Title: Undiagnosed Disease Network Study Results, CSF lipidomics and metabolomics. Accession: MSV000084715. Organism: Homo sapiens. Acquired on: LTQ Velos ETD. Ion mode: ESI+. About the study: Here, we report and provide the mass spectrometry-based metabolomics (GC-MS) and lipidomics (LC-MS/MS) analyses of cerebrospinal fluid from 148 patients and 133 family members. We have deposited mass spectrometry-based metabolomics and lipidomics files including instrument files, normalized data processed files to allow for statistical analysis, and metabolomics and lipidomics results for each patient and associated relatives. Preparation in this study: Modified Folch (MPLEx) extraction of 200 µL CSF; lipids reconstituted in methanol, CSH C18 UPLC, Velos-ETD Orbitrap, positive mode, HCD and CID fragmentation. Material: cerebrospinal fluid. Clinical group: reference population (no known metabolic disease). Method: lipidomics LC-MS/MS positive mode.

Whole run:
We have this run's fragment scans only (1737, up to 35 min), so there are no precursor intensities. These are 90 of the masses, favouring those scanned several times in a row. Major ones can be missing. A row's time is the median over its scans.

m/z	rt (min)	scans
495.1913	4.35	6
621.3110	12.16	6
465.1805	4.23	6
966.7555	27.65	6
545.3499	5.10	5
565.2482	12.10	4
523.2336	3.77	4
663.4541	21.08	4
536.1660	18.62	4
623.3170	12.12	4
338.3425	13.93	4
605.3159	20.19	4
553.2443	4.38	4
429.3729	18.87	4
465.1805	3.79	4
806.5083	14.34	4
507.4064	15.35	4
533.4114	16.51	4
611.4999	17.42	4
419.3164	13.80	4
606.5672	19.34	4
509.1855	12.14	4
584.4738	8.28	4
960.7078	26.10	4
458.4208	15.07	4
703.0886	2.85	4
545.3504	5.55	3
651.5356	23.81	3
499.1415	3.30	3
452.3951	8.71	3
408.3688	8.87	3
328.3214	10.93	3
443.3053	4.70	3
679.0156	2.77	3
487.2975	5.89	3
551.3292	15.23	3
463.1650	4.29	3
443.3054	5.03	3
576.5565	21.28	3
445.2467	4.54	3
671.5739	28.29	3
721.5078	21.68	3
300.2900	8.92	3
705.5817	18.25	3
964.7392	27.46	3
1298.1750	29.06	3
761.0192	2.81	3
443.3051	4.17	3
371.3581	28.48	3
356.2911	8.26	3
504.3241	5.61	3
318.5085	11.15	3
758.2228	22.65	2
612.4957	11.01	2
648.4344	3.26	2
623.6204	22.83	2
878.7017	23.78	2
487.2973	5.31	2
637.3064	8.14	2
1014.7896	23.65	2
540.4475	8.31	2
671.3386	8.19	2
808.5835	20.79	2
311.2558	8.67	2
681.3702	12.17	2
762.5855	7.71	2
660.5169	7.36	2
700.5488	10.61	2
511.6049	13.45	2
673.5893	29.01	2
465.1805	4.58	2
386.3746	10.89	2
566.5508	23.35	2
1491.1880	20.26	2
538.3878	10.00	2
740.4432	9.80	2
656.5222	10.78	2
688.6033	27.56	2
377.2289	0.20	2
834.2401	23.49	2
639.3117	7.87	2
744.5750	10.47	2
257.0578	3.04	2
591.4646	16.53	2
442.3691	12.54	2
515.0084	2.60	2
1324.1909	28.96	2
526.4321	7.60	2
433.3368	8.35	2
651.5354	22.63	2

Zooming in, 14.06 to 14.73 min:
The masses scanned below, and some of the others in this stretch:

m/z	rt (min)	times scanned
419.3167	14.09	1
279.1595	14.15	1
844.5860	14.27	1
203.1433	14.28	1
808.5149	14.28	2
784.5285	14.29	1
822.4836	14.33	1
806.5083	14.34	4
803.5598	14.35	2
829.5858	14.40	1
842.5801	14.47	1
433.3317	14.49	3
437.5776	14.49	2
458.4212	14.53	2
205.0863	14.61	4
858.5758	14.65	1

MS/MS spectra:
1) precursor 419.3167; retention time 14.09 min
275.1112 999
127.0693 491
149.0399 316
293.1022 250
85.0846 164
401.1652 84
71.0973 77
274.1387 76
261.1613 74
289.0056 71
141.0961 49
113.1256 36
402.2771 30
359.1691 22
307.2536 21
Best ion formula, uncertain: C26H43O4+. A better scan would help confirm this. Some main peaks are unassigned, so the spectrum may be mixed.

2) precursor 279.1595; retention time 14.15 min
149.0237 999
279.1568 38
Likely formula C16H22O4 ([M+H]+, ion C16H23O4+). Class: Benzene and substituted derivatives.
Chance of each structure for C16H22O4 [M+H]+: Dibutyl phthalate, CCCCOC(=O)c1ccccc1C(=O)OCCCC 0.30; Diisobutyl phthalate, CC(C)COC(=O)c1ccccc1C(=O)OCC(C)C 0.06; Octyl hydrogen phthalate, CCCCCCCCOC(=O)c1ccccc1C(=O)O 0.05; none of these 0.59
Peaks: 149.0237 = C8H5O3+; 279.1568 = C16H23O4+ (precursor)

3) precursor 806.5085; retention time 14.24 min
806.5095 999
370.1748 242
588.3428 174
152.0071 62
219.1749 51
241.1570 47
Tentatively CC(C)Cc1cc(Cn2c(=O)n(Cc3cc(CC(C)C)c(O)c(C(C)(C)C)c3)c(=O)n(Cc3cc(CC(C)C)c(O)c(C(C)(C)C)c3)c2=O)cc(C(C)(C)C)c1O or a related isomer (C48H69N3O6, [M+Na]+). Class: Benzene and substituted derivatives.
Peaks: 152.0071 = C3H3N3NaO3+; 219.1749 = C15H23O+; 241.1570 = C15H22NaO+; 806.5095 = C48H69N3NaO6+ (precursor)

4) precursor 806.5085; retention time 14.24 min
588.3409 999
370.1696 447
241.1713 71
Likely formula C48H69N3O6 ([M+Na]+, ion C48H69N3NaO6+). Class: Benzene and substituted derivatives. A better scan would help confirm this.
Peaks: 241.1713 = C16H21N2+; 588.3409 = C33H47N3NaO5+

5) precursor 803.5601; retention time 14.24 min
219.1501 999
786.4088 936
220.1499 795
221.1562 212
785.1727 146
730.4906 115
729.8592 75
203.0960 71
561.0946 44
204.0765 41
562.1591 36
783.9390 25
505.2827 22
Best ion formula, uncertain: C48H73N4O6+. The selected precursor is its M+2 isotope peak.

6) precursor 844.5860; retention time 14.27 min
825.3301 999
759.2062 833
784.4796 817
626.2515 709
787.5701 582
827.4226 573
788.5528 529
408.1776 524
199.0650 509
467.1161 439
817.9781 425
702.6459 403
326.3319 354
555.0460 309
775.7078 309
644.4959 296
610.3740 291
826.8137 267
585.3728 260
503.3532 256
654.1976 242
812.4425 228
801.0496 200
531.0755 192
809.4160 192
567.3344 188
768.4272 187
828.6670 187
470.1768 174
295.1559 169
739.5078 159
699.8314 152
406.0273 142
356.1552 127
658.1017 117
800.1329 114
Best ion formula, uncertain: C49H83NO8P+.

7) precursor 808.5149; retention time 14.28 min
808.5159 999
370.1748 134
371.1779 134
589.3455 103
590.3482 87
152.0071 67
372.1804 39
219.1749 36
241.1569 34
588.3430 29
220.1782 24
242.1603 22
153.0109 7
Likely formula C48H69N3O6 ([M+Na]+, ion C48H69N3NaO6+). The selected precursor is its M+2 isotope peak.

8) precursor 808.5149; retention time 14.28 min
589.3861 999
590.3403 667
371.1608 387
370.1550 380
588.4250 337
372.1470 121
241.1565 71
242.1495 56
Best ion formula, uncertain: C48H69N3NaO6+. The selected precursor is its M+2 isotope peak.

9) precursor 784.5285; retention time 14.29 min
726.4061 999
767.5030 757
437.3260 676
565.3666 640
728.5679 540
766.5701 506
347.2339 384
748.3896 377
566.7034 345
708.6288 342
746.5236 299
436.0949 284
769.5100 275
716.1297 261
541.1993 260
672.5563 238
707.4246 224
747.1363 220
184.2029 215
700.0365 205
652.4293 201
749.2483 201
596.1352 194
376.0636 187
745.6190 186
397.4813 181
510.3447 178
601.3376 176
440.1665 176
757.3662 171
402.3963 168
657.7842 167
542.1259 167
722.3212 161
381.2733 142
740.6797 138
Comes out with scan 3, and the two masses fit one molecule, C48H69N3O6, as [M+Na]+ there and [M+H]+ here. That would make the ion C48H70N3O6+.

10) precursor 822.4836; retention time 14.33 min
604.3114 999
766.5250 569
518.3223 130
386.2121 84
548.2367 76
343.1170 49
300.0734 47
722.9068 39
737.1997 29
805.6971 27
Comes out with scan 3, and together they fit one molecule, C48H69N3O6, as [M+Na]+ there and [M+K]+ here. The ion is then C48H69KN3O6+.

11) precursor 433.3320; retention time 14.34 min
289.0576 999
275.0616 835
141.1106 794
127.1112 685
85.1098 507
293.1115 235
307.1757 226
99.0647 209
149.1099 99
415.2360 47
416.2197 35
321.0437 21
Best ion formula, uncertain: C27H45O4+. A better scan would help confirm this. Some main peaks are unassigned, so the spectrum may be mixed.

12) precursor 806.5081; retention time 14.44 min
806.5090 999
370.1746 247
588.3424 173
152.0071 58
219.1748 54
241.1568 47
Tentatively CC(C)Cc1cc(Cn2c(=O)n(Cc3cc(CC(C)C)c(O)c(C(C)(C)C)c3)c(=O)n(Cc3cc(CC(C)C)c(O)c(C(C)(C)C)c3)c2=O)cc(C(C)(C)C)c1O or a related isomer (C48H69N3O6, [M+Na]+). Class: Benzene and substituted derivatives.
Peaks: 152.0071 = C3H3N3NaO3+; 219.1748 = C15H23O+; 241.1568 = C15H22NaO+; 370.1746 = C18H25N3NaO4+; 806.5090 = C48H69N3NaO6+ (precursor)

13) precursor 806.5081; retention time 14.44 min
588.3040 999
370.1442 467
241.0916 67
Likely formula C48H69N3O6 ([M+Na]+, ion C48H69N3NaO6+). Class: Benzene and substituted derivatives. A better scan would help confirm this.
Peaks: 370.1442 = C24H20NO3+; 588.3040 = C32H43N3NaO6+

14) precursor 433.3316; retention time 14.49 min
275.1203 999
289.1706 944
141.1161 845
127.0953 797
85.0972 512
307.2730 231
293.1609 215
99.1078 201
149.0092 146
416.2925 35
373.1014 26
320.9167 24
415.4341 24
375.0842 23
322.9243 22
Best ion formula, uncertain: C27H45O4+. A better scan would help confirm this. Some main peaks are unassigned, so the spectrum may be mixed.

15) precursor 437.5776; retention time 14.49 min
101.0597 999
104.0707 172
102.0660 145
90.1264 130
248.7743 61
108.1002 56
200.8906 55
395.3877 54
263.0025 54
Small ions: 104.0707 C4H10NO2+, 101.0597 C5H9O2+.

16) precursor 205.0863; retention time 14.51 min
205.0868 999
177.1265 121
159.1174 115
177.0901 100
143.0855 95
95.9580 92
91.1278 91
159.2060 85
Best ion formula, uncertain: C12H13O3+. A better scan would help confirm this.

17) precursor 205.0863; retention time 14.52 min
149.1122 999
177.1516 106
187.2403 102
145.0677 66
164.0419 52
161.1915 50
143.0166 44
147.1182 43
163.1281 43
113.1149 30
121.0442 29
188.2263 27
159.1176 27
Best ion formula, uncertain: C12H13O3+. A better scan would help confirm this. Some main peaks are unassigned, so the spectrum may be mixed.

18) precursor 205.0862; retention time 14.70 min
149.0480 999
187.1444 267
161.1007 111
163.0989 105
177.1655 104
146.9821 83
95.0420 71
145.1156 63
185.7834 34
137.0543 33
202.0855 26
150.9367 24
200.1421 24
Best ion formula, uncertain: C12H13O3+. A better scan would help confirm this. Some main peaks are unassigned, so the spectrum may be mixed.

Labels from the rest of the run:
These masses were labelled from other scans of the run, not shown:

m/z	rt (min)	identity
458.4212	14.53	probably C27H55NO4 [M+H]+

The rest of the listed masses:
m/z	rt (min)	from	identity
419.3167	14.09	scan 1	tentatively C26H43O4+ (the spectrum may be mixed)
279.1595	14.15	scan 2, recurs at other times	probably C16H22O4 [M+H]+ (perhaps background, or a peak's tail)
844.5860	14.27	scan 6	tentatively C49H83NO8P+
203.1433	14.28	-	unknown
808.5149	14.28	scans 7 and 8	perhaps an isotope peak of C48H69N3NaO6+
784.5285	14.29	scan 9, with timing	probably [M+H]+ of the molecule that gives 806.5083 (C48H69N3O6), usually a lab contaminant
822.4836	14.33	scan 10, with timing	probably [M+K]+ of the molecule that gives 806.5083 (C48H69N3O6), usually a lab contaminant
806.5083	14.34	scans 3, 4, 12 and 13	tentatively CC(C)Cc1cc(Cn2c(=O)n(Cc3cc(CC(C)C)c(O)c(C(C)(C)C)c3)c(=O)n(Cc3cc(CC(C)C)c(O)c(C(C)(C)C)c3)c2=O)cc(C(C)(C)C)c1O or an isomer, C48H69N3O6 [M+Na]+, usually a lab contaminant
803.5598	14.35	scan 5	perhaps an isotope peak of C48H73N4O6+
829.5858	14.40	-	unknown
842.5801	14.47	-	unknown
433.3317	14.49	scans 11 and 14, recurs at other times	tentatively C27H45O4+ (the spectrum may be mixed) (perhaps background, or a peak's tail)
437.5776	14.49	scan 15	unknown
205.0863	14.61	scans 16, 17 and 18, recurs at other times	tentatively C12H13O3+ (perhaps background, or a peak's tail)
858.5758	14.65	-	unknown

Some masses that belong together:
- At 14.34 min, 3 masses probably come from one molecule, tentatively CC(C)Cc1cc(Cn2c(=O)n(Cc3cc(CC(C)C)c(O)c(C(C)(C)C)c3)c(=O)n(Cc3cc(CC(C)C)c(O)c(C(C)(C)C)c3)c2=O)cc(C(C)(C)C)c1O or an isomer (C48H69N3O6), usually a lab contaminant: 806.5083 [M+Na]+, 784.5285 [M+H]+ and 822.4836 [M+K]+.